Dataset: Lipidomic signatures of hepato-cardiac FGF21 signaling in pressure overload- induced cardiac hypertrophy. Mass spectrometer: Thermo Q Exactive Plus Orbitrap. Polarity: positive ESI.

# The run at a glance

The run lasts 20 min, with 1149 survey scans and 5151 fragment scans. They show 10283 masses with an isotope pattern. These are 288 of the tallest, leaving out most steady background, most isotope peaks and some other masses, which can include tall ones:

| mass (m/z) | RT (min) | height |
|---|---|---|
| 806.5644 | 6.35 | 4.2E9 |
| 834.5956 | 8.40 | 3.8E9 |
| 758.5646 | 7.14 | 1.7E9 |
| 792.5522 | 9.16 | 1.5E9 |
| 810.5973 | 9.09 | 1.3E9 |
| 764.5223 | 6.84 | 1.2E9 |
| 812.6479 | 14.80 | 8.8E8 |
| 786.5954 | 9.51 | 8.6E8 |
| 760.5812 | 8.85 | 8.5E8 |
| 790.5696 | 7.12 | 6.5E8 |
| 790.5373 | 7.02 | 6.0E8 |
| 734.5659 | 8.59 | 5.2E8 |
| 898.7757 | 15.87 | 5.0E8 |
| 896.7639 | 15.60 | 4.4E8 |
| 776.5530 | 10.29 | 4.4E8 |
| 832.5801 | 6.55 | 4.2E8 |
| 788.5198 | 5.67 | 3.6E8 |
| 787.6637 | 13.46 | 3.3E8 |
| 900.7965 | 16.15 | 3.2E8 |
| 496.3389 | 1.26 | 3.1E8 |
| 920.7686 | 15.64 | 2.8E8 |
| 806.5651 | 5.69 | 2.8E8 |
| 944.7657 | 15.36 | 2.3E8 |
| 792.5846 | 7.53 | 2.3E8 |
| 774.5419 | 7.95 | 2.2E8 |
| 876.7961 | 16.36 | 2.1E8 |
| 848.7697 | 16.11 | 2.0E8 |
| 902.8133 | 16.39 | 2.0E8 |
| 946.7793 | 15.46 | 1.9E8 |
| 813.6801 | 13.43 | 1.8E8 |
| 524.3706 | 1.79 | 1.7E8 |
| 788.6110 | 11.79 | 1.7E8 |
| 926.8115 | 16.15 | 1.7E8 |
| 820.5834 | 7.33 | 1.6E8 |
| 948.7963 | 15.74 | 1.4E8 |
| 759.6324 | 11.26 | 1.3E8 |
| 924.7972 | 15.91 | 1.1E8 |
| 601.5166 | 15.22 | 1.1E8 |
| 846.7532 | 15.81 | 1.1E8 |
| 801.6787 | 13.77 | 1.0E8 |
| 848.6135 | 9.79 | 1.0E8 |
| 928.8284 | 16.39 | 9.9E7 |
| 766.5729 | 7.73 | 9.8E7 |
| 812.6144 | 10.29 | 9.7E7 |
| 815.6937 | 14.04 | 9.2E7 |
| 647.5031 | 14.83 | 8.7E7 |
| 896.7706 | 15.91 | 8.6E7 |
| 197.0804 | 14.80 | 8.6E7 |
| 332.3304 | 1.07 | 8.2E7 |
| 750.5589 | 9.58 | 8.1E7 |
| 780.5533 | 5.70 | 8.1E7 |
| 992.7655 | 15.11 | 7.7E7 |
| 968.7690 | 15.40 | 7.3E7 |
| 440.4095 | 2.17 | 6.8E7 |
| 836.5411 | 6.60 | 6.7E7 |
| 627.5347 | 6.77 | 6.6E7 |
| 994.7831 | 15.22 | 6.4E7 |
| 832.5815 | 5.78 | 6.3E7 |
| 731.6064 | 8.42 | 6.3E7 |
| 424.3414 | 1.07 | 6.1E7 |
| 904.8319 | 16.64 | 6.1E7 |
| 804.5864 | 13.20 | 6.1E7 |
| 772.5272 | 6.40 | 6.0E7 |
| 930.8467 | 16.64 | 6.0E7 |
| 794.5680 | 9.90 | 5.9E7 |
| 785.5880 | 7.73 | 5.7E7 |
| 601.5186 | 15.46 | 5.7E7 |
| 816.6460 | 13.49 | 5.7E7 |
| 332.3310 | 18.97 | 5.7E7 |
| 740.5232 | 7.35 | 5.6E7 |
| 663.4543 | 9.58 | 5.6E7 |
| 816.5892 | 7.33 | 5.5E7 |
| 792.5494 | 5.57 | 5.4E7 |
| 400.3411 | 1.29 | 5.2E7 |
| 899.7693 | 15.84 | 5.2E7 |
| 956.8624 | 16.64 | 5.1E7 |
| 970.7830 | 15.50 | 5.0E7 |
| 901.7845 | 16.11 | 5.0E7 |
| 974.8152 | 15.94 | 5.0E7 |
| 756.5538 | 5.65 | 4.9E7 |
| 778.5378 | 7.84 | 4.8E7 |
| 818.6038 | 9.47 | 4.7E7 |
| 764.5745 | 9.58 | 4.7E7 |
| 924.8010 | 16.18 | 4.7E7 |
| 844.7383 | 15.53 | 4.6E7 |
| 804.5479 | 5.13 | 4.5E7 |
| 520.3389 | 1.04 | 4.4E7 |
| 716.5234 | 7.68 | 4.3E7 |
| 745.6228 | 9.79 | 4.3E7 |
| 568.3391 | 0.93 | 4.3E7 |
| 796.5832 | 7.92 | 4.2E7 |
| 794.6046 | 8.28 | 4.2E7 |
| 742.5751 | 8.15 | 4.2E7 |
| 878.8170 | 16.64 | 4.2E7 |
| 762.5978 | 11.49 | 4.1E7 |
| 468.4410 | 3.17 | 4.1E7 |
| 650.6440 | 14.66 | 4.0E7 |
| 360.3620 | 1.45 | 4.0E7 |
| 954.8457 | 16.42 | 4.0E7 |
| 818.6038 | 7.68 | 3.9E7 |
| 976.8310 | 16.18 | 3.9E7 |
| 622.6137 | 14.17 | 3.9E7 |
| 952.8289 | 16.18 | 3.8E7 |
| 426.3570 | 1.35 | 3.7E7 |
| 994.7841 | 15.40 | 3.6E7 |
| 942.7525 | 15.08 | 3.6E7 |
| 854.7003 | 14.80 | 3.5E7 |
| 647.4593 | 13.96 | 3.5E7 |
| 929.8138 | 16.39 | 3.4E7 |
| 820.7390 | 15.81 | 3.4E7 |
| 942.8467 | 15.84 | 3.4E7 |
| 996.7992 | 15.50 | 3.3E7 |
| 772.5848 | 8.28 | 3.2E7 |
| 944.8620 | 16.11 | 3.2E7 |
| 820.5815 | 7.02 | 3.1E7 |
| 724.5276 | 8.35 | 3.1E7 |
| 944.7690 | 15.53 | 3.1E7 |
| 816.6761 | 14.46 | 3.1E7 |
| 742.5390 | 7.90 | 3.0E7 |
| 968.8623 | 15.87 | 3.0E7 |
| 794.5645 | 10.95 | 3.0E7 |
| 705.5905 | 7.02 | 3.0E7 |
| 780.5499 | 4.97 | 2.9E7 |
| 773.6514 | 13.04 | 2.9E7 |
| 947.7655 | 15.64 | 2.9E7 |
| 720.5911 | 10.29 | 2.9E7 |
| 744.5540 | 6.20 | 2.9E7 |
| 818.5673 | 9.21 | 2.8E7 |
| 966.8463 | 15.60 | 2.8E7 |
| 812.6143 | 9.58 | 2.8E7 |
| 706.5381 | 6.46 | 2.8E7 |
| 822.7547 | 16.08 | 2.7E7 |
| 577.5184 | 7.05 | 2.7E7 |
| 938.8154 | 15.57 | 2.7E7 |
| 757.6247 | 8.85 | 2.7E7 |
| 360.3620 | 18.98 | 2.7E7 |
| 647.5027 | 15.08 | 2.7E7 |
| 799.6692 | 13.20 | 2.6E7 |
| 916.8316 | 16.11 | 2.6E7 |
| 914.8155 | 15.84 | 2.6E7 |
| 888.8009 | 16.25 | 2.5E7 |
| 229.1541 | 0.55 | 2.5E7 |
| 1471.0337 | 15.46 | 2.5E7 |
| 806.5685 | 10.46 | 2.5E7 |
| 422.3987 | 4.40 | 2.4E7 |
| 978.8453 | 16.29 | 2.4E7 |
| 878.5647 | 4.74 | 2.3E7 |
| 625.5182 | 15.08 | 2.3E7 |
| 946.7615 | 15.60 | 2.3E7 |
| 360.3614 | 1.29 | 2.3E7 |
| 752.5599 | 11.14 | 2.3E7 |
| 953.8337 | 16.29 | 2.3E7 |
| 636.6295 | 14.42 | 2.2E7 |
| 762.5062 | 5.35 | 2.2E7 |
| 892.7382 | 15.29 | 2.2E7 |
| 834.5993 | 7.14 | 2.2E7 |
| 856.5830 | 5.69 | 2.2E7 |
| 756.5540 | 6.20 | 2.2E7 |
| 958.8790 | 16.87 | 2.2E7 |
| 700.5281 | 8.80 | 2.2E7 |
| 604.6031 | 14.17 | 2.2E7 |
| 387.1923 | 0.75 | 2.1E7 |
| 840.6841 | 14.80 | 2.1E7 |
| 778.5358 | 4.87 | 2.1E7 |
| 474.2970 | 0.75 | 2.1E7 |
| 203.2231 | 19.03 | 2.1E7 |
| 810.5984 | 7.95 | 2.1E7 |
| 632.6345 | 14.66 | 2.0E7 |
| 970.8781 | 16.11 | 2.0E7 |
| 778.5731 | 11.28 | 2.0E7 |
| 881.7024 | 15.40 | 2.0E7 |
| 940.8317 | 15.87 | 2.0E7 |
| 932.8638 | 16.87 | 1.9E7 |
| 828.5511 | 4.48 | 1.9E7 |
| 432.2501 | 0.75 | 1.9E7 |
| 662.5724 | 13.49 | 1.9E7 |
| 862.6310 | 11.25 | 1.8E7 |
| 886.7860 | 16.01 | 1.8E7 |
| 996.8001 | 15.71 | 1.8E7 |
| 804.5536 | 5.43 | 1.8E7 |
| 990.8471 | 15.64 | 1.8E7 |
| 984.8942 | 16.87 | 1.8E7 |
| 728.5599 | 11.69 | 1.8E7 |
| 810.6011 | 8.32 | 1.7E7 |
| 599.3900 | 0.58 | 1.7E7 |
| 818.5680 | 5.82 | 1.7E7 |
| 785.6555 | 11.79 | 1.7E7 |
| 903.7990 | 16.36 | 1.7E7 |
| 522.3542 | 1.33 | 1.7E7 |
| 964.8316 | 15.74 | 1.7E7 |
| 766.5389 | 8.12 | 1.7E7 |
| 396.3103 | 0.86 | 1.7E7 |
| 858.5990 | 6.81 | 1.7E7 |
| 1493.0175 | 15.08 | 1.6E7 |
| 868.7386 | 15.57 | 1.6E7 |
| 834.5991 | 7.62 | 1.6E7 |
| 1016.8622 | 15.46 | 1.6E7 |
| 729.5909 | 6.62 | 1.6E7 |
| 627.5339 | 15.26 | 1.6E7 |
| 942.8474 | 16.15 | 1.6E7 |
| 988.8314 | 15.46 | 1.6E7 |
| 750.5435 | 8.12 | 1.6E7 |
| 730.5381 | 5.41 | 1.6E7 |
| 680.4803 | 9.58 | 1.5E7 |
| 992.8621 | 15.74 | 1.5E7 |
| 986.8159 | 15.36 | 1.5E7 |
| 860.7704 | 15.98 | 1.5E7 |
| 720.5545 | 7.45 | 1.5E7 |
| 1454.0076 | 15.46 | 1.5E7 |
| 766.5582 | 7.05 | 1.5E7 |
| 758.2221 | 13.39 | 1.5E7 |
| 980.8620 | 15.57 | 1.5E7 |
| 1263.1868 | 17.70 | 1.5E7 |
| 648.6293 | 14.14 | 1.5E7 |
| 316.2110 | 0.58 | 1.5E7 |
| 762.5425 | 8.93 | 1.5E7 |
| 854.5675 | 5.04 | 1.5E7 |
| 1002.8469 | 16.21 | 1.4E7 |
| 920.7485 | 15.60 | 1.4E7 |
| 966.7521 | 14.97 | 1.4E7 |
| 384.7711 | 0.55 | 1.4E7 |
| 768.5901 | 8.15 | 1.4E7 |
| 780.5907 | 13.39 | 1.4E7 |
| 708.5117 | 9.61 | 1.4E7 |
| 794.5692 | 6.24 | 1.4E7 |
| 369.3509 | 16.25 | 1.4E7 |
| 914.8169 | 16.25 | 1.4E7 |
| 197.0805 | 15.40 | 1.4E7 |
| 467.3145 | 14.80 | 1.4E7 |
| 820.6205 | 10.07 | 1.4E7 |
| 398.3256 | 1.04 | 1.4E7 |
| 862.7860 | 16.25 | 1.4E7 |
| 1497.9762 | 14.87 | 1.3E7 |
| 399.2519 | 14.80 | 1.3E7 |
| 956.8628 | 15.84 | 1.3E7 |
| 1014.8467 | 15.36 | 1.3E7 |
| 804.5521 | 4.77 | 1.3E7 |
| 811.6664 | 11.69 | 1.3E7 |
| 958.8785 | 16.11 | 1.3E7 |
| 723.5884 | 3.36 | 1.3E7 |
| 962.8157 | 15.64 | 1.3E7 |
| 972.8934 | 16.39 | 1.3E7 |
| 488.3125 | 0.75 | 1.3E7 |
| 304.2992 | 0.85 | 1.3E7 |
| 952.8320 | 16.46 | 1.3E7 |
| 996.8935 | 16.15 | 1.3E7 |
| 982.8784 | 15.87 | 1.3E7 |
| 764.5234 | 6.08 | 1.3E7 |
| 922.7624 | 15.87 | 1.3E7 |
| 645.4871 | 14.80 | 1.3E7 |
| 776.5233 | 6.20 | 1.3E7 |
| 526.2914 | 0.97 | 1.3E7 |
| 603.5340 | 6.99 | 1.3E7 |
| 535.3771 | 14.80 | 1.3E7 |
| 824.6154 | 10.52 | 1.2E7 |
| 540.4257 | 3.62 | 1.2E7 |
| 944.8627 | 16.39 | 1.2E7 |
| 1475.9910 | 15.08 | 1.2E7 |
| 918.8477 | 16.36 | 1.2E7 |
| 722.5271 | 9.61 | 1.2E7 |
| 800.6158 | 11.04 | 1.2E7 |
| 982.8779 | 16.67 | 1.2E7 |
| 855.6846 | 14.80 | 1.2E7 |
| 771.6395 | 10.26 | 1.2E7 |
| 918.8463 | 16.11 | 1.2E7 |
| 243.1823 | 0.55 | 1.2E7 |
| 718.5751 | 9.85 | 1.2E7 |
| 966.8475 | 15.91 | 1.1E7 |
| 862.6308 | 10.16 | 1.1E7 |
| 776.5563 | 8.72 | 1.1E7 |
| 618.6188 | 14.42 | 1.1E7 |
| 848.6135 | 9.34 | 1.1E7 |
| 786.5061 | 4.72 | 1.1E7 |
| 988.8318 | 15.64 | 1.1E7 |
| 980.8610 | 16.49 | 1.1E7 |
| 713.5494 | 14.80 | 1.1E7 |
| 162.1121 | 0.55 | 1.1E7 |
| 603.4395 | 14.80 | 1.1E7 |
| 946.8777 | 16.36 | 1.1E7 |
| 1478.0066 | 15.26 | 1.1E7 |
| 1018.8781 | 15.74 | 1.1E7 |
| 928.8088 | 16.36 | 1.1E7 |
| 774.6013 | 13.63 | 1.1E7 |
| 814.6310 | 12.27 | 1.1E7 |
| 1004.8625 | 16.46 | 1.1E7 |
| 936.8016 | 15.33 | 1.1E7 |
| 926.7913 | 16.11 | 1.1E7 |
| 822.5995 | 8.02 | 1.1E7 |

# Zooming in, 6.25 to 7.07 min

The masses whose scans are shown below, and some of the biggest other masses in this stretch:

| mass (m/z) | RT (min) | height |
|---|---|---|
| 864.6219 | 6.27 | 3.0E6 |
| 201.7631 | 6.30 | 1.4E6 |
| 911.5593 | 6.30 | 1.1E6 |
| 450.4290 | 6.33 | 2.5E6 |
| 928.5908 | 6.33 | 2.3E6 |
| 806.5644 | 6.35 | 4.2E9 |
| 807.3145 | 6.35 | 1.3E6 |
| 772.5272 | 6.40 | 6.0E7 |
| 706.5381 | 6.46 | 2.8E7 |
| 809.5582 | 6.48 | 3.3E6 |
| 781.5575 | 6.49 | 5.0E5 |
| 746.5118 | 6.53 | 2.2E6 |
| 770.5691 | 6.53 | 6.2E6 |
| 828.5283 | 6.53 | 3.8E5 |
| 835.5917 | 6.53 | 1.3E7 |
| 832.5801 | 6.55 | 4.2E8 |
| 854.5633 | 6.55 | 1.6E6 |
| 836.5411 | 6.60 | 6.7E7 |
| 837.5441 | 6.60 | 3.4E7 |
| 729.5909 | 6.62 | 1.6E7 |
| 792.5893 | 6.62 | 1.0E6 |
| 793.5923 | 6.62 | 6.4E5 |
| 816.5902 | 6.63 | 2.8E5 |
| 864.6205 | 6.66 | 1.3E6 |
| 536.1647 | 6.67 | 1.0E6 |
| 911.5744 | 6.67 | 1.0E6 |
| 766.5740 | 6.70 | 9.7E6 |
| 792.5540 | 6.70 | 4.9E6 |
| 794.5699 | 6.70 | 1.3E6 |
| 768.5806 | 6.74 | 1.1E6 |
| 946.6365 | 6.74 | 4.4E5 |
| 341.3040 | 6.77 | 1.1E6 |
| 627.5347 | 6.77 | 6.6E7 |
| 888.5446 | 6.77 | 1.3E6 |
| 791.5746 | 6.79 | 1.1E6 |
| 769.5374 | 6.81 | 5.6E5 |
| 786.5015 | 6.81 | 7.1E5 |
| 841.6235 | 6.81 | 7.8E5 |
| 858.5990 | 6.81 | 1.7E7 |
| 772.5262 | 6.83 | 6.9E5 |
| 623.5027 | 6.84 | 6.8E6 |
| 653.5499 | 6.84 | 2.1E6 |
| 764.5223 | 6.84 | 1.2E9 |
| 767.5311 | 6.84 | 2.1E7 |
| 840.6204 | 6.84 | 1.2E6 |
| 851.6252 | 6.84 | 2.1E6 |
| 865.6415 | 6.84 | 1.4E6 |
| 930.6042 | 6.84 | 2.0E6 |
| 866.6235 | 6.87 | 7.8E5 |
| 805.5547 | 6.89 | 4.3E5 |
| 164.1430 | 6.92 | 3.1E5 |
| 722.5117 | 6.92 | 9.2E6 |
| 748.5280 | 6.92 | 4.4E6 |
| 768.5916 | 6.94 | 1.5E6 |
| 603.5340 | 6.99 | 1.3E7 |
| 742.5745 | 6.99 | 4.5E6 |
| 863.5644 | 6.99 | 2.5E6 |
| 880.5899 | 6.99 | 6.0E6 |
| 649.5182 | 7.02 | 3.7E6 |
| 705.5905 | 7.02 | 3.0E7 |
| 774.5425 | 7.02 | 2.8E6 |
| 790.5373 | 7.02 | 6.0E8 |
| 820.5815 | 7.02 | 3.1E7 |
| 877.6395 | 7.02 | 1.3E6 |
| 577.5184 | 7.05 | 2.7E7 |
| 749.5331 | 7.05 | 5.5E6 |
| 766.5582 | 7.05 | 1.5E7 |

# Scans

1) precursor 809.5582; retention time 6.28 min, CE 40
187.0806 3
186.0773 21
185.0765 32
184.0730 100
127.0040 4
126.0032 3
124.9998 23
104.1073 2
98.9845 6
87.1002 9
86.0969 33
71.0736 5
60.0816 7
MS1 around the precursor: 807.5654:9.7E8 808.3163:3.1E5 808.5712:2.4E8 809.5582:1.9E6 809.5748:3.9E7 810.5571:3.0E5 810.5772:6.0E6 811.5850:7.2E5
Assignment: By mass alone: 86.0969 C5H12N+, 60.0816 C3H10N+. The spectrum may be mixed.

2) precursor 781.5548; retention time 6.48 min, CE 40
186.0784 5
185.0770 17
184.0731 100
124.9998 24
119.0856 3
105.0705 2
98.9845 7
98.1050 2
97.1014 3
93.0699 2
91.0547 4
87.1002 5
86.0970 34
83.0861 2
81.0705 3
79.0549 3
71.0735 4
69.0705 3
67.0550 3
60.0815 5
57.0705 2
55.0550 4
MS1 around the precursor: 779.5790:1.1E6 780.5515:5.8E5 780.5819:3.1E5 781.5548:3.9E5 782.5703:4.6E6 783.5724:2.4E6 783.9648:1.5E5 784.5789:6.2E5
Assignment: The ion is C42H80NNaO8P+. What was isolated is the M+1 isotope of that ion. Estimated probability 0.92.

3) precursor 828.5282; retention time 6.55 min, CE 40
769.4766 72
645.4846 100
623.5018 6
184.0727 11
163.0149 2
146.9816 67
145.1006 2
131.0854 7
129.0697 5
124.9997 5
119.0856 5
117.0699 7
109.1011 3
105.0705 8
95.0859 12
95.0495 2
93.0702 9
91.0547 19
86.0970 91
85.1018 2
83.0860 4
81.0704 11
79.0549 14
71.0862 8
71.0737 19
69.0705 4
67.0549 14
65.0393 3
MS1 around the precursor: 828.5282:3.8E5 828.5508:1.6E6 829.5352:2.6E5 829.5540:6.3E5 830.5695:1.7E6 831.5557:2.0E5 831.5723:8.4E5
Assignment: Probably PC O-38:7, C46H80NO7P, as [M+K]+. Another ion of the same compound would help confirm this. Estimated probability 0.84. The spectrum may be mixed.
Assigned peaks: 131.0854 C10H11+ | 129.0697 C10H9+ | 119.0856 C9H11+ | 117.0699 C9H9+ | 105.0705 C8H9+ | 95.0859 C7H11+ | 93.0702 C7H9+ | 91.0547 C7H7+ | 86.0970 C5H12N+ | 81.0704 C6H9+ | 79.0549 C6H7+ | 71.0862 C5H11+ | 69.0705 C5H9+ | 67.0549 C5H7+

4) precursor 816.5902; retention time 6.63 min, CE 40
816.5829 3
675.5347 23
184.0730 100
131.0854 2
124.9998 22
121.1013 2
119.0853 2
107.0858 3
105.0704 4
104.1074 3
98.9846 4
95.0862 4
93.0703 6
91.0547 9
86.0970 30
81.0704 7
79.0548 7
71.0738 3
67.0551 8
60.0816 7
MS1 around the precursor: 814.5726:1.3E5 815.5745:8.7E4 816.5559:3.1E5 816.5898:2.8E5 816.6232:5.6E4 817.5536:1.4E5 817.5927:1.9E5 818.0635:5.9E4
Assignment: Ion formula probably C48H83NO7P+. Estimated probability 0.87. The spectrum may be mixed.
Assigned peaks: 184.0730 C5H15NO4P+ | 124.9998 C2H6O4P+ | 105.0704 C8H9+ | 98.9846 H4O4P+ | 93.0703 C7H9+ | 91.0547 C7H7+ | 86.0970 C5H12N+ | 81.0704 C6H9+ | 79.0548 C6H7+ | 67.0551 C5H7+ | 60.0816 C3H10N+

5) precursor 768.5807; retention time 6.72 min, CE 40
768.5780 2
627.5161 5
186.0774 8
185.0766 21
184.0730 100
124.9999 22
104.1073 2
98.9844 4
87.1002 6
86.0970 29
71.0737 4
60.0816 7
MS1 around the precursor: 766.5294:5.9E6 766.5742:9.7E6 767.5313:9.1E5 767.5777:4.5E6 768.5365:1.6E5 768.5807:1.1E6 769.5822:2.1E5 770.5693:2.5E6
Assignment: Ion formula probably C44H81NO7P+. What was isolated is the M+2 isotope of that ion. Estimated probability 0.60.

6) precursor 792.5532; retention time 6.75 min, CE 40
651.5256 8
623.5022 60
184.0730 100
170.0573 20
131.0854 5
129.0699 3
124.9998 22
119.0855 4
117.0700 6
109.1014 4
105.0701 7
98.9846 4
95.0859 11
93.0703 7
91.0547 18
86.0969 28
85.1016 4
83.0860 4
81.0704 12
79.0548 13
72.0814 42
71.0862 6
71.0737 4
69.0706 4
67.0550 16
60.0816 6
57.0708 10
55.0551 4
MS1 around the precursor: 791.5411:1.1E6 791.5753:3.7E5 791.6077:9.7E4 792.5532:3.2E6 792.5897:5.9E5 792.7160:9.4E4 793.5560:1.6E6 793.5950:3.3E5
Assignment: The ion is C45H79NO8P+. Estimated probability 0.99.
Assigned peaks: 184.0730 C5H15NO4P+ | 170.0573 C4H13NO4P+ | 131.0854 C10H11+ | 124.9998 C2H6O4P+ | 119.0855 C9H11+ | 117.0700 C9H9+ | 109.1014 C8H13+ | 105.0701 C8H9+ | 95.0859 C7H11+ | 93.0703 C7H9+ | 91.0547 C7H7+ | 86.0969 C5H12N+ | 83.0860 C6H11+ | 81.0704 C6H9+ | 79.0548 C6H7+ | 72.0814 C4H10N+ | 71.0862 C5H11+ | 69.0706 C5H9+ | 67.0550 C5H7+ | 60.0816 C3H10N+ | 57.0708 C4H9+ | 55.0551 C4H7+

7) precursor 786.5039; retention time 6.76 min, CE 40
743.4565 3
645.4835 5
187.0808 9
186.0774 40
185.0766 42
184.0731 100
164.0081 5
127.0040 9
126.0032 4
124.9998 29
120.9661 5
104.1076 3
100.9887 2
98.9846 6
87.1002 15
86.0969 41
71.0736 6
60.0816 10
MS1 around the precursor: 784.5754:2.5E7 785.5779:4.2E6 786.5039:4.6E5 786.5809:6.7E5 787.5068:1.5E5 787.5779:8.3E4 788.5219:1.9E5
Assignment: Ion formula probably C43H74NNaO8P+. A better scan would help confirm this. Estimated probability 0.78. The spectrum may be mixed.
Assigned peaks: 186.0774 C8H12NO4+ | 164.0081 C2H8NNaO4P+ | 86.0969 C5H12N+ | 60.0816 C3H10N+

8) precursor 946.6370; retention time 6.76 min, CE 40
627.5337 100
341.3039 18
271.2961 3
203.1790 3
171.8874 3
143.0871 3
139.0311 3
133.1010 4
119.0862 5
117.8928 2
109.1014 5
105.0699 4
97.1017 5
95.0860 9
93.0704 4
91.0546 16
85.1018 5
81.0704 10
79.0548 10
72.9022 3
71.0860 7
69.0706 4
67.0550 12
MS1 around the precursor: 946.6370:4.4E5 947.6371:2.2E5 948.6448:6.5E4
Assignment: By mass alone: 95.0860 C7H11+, 91.0546 C7H7+, 85.1018 C6H13+, 81.0704 C6H9+, 79.0548 C6H7+, 71.0860 C5H11+, 67.0550 C5H7+.

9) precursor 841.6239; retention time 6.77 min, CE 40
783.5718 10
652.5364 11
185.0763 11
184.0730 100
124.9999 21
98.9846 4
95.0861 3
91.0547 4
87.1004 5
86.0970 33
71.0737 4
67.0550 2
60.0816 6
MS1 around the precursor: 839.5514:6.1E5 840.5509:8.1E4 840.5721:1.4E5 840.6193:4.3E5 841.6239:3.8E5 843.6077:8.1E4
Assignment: By mass alone: 86.0970 C5H12N+, 60.0816 C3H10N+.

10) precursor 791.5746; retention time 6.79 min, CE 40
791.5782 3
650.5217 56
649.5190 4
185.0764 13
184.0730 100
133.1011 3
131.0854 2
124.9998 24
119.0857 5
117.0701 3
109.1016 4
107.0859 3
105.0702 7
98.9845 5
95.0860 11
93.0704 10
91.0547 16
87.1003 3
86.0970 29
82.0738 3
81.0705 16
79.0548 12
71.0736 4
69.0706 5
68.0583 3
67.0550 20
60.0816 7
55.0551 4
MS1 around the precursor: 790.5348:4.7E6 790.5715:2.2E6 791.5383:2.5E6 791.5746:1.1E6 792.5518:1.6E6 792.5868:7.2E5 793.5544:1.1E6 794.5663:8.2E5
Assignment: Probably PC O-38:7, C46H80NO7P, as [M+H]+. What was isolated is the M+1 isotope of that ion. Estimated probability 0.87. The spectrum may be mixed.

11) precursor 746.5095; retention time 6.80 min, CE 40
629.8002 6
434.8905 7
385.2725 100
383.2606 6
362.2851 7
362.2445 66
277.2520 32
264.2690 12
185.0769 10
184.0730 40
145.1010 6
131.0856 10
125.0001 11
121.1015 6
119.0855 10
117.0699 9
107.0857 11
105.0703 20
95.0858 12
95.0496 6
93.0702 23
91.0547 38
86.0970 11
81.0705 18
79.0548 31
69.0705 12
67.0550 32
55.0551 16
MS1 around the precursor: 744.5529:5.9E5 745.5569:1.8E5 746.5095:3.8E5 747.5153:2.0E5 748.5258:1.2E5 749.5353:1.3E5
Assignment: Ion C43H73NO7P+, likely [M+H]+ of C43H72NO7P; structure open. Estimated probability 0.80.
Assigned peaks: 383.2606 C25H35O3+ | 362.2445 C18H37NO4P+ | 277.2520 C19H33O+ | 264.2690 C18H34N+ | 184.0730 C5H15NO4P+ | 145.1010 C11H13+ | 131.0856 C10H11+ | 125.0001 C2H6O4P+ | 121.1015 C9H13+ | 119.0855 C9H11+ | 117.0699 C9H9+ | 107.0857 C8H11+ | 105.0703 C8H9+ | 95.0858 C7H11+ | 95.0496 C6H7O+ | 93.0702 C7H9+ | 91.0547 C7H7+ | 86.0970 C5H12N+ | 81.0705 C6H9+ | 79.0548 C6H7+ | 69.0705 C5H9+ | 67.0550 C5H7+ | 55.0551 C4H7+

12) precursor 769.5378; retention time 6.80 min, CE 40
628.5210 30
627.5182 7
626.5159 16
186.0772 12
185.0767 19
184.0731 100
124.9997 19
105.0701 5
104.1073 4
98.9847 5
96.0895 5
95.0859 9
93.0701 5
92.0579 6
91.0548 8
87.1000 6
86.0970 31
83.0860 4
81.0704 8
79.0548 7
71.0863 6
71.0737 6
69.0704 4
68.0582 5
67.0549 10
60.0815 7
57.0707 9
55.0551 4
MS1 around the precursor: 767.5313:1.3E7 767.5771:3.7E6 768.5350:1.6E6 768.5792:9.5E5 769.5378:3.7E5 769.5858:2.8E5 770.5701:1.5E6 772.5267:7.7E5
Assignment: Losses from the precursor: C2H8NO4P to 628.5210. By mass alone: 95.0859 C7H11+, 91.0548 C7H7+, 86.0970 C5H12N+, 81.0704 C6H9+, 79.0548 C6H7+, 71.0863 C5H11+, 67.0549 C5H7+, 60.0815 C3H10N+, 57.0707 C4H9+.

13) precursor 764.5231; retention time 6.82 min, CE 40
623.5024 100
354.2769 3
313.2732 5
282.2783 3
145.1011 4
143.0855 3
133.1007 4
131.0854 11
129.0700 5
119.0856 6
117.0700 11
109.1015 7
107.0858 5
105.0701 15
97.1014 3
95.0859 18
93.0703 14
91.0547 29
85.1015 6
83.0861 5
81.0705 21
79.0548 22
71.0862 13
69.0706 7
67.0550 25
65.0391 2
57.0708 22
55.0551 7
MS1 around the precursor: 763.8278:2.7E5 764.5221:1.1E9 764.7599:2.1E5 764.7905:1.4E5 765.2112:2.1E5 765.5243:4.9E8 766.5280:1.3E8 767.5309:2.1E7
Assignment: [M+H]+ of PE 38:6, C43H74NO8P (rule-based lipid annotation). Only the total of carbons and double bonds is known.
Assigned peaks: 313.2732 C19H37O3+ | 131.0854 C10H11+ | 129.0700 C10H9+ | 119.0856 C9H11+ | 117.0700 C9H9+ | 109.1015 C8H13+ | 107.0858 C8H11+ | 105.0701 C8H9+ | 95.0859 C7H11+ | 93.0703 C7H9+ | 91.0547 C7H7+ | 85.1015 C6H13+ | 83.0861 C6H11+ | 81.0705 C6H9+ | 79.0548 C6H7+ | 71.0862 C5H11+ | 69.0706 C5H9+ | 67.0550 C5H7+ | 57.0708 C4H9+ | 55.0551 C4H7+

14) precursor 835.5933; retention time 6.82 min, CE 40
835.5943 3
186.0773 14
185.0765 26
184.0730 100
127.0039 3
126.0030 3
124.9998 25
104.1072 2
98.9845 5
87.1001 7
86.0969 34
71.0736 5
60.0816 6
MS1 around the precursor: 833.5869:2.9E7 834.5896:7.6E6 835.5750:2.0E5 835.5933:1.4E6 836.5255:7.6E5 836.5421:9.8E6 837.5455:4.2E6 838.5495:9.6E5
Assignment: Ion formula probably C47H84N2O8P+. Another ion of the same compound would help confirm this. Estimated probability 0.65.
Assigned peaks: 835.5943 C47H84N2O8P+ precursor | 184.0730 C5H15NO4P+ | 124.9998 C2H6O4P+ | 98.9845 H4O4P+ | 86.0969 C5H12N+ | 60.0816 C3H10N+

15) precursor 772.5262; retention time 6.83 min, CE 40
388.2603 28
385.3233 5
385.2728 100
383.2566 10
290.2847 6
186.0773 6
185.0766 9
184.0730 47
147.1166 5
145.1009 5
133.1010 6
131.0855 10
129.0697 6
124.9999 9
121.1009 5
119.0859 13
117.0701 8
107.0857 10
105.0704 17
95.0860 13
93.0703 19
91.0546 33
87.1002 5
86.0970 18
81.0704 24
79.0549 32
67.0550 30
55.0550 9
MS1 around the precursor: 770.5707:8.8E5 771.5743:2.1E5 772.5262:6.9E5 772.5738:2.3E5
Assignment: Ion C45H75NO7P+, likely [M+H]+ of C45H74NO7P; structure open. Estimated probability 0.85. Class: Glycerophospholipids. A better scan would help confirm this.
Assigned peaks: 388.2603 C20H39NO4P+ | 383.2566 C18H40O6P+ | 290.2847 C20H36N+ | 184.0730 C5H15NO4P+ | 147.1166 C11H15+ | 145.1009 C11H13+ | 133.1010 C10H13+ | 131.0855 C10H11+ | 129.0697 C10H9+ | 124.9999 C2H6O4P+ | 121.1009 C9H13+ | 119.0859 C9H11+ | 117.0701 C9H9+ | 107.0857 C8H11+ | 105.0704 C8H9+ | 95.0860 C7H11+ | 93.0703 C7H9+ | 91.0546 C7H7+ | 86.0970 C5H12N+ | 81.0704 C6H9+ | 79.0549 C6H7+ | 67.0550 C5H7+ | 55.0550 C4H7+

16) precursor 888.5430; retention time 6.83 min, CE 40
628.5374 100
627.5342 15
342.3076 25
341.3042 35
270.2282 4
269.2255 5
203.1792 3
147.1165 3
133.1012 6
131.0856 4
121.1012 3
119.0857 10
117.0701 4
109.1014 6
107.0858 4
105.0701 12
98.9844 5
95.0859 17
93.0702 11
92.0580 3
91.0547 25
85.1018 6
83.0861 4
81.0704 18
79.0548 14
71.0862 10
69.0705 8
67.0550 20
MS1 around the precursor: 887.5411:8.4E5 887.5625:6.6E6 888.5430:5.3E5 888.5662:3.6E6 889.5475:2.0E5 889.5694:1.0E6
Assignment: By mass alone: 133.1012 C10H13+, 119.0857 C9H11+, 109.1014 C8H13+, 105.0701 C8H9+, 95.0859 C7H11+, 93.0702 C7H9+, 91.0547 C7H7+, 85.1018 C6H13+, 81.0704 C6H9+, 79.0548 C6H7+, 71.0862 C5H11+, 69.0705 C5H9+, 67.0550 C5H7+. The spectrum may be mixed.

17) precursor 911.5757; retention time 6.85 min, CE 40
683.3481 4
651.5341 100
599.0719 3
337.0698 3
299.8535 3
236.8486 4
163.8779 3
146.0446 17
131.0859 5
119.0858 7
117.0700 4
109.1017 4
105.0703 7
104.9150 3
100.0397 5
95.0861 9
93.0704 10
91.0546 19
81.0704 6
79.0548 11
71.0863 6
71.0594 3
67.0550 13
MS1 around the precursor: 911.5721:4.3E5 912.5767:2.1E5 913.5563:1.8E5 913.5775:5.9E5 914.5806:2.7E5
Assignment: By mass alone: 119.0858 C9H11+, 105.0703 C8H9+, 100.0397 C4H6NO2+, 95.0861 C7H11+, 93.0704 C7H9+, 91.0546 C7H7+, 81.0704 C6H9+, 79.0548 C6H7+, 71.0863 C5H11+, 67.0550 C5H7+.

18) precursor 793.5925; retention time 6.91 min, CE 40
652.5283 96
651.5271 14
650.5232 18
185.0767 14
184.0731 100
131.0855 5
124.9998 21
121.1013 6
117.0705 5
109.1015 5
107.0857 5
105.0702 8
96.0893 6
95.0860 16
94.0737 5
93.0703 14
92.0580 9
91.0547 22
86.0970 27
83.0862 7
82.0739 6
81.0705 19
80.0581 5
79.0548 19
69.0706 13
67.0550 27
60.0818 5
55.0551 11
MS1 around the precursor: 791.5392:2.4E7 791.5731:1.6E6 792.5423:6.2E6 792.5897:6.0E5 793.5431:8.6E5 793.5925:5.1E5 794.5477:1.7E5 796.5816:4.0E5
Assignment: Probably PC O-38:6, C46H82NO7P, as [M+H]+. What was isolated is the M+1 isotope of that ion. Estimated probability 0.81. The spectrum may be mixed.

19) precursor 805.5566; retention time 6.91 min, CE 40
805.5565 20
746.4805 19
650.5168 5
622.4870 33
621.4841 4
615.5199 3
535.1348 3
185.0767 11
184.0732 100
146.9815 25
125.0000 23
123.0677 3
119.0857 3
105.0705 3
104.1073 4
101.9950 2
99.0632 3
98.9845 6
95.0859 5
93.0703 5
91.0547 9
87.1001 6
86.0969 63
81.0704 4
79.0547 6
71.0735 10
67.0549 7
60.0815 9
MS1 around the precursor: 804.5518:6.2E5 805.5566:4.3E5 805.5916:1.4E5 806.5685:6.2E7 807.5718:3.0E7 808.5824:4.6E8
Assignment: Probably PC 38:7, C46H78NO8P, as [M+H]+. What was isolated is the M+1 isotope of that ion. Estimated probability 0.88.

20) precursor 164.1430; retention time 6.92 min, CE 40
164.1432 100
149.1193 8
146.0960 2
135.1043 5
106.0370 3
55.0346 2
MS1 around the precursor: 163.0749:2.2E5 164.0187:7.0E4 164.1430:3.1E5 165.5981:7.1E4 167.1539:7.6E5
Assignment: Ion C11H18N+, likely [M+H]+ of C11H17N; structure open.

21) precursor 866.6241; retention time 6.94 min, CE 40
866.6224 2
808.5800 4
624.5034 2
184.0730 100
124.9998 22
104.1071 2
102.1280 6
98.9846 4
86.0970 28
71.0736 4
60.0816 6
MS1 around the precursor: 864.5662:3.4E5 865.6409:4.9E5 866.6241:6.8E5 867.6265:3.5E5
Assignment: Ion formula probably C49H89NO9P+.
Assigned peaks: 866.6224 C49H89NO9P+ precursor | 184.0730 C5H15NO4P+ | 124.9998 C2H6O4P+ | 102.1280 C6H16N+ | 86.0970 C5H12N+ | 60.0816 C3H10N+

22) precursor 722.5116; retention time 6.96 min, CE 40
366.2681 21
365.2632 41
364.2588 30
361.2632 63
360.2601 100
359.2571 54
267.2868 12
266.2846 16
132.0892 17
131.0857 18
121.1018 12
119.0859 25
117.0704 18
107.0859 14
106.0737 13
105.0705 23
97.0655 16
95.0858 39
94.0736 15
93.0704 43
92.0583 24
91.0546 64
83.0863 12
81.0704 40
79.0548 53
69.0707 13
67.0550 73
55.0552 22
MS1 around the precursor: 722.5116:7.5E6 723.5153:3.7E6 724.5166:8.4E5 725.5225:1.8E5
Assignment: Ion C41H73NO7P+, likely [M+H]+ of C41H72NO7P; structure open. Estimated probability 0.74.
Assigned peaks: 361.2632 C22H35NO3+• | 359.2571 C23H35O3+ | 266.2846 C18H36N+ | 131.0857 C10H11+ | 121.1018 C9H13+ | 119.0859 C9H11+ | 117.0704 C9H9+ | 107.0859 C8H11+ | 105.0705 C8H9+ | 97.0655 C6H9O+ | 95.0858 C7H11+ | 93.0704 C7H9+ | 91.0546 C7H7+ | 83.0863 C6H11+ | 81.0704 C6H9+ | 79.0548 C6H7+ | 69.0707 C5H9+ | 67.0550 C5H7+ | 55.0552 C4H7+

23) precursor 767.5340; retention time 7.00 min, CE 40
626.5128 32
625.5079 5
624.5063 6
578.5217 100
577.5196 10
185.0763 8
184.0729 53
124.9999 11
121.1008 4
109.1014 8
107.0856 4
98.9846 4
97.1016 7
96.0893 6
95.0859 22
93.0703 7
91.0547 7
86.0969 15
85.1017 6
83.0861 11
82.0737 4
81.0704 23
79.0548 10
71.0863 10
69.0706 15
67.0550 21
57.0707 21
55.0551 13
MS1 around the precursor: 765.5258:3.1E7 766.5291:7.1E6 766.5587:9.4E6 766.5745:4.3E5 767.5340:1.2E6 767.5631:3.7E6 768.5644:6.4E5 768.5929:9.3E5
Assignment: By mass alone: 109.1014 C8H13+, 97.1016 C7H13+, 95.0859 C7H11+, 93.0703 C7H9+, 91.0547 C7H7+, 86.0969 C5H12N+, 85.1017 C6H13+, 83.0861 C6H11+, 81.0704 C6H9+, 79.0548 C6H7+, 71.0863 C5H11+, 69.0706 C5H9+, 67.0550 C5H7+, 57.0707 C4H9+, 55.0551 C4H7+. The spectrum may be mixed.

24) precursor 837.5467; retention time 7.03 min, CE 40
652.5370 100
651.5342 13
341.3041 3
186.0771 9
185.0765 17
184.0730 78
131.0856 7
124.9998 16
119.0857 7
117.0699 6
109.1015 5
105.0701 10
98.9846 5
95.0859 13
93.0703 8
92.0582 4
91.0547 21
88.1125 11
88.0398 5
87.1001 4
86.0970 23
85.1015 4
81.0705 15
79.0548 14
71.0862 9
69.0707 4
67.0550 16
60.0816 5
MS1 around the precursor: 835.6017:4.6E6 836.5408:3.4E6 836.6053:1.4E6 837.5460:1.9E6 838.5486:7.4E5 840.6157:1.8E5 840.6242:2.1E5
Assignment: The ion is C46H79NO10P+. What was isolated is the M+1 isotope of that ion. Estimated probability 0.93.

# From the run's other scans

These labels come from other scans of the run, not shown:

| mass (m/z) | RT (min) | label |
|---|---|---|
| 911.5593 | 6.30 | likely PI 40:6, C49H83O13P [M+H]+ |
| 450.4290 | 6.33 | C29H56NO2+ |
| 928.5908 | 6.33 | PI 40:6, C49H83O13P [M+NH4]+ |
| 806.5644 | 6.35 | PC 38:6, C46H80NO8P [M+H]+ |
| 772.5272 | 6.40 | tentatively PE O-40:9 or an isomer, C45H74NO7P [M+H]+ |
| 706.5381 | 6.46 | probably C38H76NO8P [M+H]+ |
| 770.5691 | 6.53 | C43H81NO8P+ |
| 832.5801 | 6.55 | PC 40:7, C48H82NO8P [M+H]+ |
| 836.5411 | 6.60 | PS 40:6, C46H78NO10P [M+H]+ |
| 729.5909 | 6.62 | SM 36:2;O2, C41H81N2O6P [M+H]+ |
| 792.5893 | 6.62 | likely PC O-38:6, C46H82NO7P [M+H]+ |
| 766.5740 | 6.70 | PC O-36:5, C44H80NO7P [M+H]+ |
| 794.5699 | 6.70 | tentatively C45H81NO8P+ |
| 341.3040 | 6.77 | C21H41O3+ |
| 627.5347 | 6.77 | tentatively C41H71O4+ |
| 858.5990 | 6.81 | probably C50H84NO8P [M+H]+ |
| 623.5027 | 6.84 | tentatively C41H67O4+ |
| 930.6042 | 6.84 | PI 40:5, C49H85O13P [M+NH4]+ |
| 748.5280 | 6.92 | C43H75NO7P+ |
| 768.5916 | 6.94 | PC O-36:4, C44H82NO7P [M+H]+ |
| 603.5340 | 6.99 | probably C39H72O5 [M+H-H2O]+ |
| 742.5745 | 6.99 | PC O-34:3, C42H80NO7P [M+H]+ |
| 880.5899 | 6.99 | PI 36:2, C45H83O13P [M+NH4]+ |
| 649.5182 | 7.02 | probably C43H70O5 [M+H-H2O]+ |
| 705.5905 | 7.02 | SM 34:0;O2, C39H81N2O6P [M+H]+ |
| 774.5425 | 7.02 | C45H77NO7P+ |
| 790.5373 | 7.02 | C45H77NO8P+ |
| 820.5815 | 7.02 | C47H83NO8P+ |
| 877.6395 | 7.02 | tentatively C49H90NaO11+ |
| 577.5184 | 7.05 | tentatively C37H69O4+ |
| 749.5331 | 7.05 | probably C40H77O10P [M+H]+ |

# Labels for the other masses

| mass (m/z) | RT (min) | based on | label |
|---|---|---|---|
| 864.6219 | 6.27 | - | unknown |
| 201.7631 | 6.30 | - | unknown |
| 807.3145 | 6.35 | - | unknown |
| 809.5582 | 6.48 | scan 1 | unknown |
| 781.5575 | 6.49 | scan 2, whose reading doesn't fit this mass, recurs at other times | unknown (perhaps background, or a peak's tail) |
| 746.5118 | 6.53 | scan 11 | probably C43H72NO7P [M+H]+ |
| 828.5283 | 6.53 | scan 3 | likely PC O-38:7, C46H80NO7P [M+K]+ (the spectrum may be mixed) |
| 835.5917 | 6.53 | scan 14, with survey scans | probably an isotope peak of 832.5801, and not the ion that its scan alone suggests |
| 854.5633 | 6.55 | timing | probably [M+Na]+ of the molecule that gives 832.5801 (PC 40:7) |
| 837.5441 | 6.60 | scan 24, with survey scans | probably an isotope peak of 836.5411 |
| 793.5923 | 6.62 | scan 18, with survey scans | probably an isotope peak of 792.5893 |
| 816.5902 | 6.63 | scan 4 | tentatively C48H83NO7P+ (the spectrum may be mixed) |
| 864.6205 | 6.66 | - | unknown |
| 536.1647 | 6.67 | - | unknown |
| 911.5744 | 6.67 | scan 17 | unknown |
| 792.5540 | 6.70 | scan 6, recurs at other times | C45H79NO8P+ (perhaps background, or a peak's tail) |
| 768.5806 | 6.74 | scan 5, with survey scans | probably an isotope peak of 766.5740 |
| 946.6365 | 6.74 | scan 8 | unknown |
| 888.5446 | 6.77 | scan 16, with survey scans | probably an isotope peak of 887.5417 |
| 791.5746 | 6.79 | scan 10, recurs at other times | perhaps an isotope peak of C46H81NO7P+ (perhaps background, or a peak's tail) |
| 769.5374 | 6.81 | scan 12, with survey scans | probably an isotope peak of 764.5223 |
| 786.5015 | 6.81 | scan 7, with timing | probably [M+Na]+ of the molecule that gives 764.5223 (PE 38:6) |
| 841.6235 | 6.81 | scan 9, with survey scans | probably an isotope peak of 840.6204 |
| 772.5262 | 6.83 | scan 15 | probably C45H74NO7P [M+H]+ |
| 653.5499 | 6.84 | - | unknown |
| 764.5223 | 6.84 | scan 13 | PE 38:6, C43H74NO8P [M+H]+ |
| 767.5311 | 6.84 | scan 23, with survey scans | probably an isotope peak of 764.5223 |
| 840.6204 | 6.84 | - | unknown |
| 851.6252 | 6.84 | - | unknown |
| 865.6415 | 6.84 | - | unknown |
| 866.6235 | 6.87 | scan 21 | tentatively C49H89NO9P+ |
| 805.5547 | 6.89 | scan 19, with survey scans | probably an isotope peak of 804.5505 |
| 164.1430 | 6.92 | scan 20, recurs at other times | probably C11H17N [M+H]+ (perhaps background, or a peak's tail) |
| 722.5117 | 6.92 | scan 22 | probably C41H72NO7P [M+H]+ |
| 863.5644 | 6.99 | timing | probably [M+H]+ of the molecule that gives 880.5899 (PI 36:2) |
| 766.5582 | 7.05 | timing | probably [M+NH4]+ of the molecule that gives 749.5331 (C40H77O10P) |

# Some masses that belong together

- At 6.55 min, 2 masses probably come from one molecule, PC 40:7 (C48H82NO8P): 832.5801 [M+H]+ and 854.5633 [M+Na]+.
- At 6.84 min, 2 masses probably come from one molecule, PE 38:6 (C43H74NO8P): 764.5223 [M+H]+ and 786.5015 [M+Na]+.
- At 6.99 min, 2 masses probably come from one molecule, PI 36:2 (C45H83O13P): 880.5899 [M+NH4]+ and 863.5644 [M+H]+.
- At 7.05 min, 2 masses probably come from one molecule, C40H77O10P: 749.5331 [M+H]+ and 766.5582 [M+NH4]+.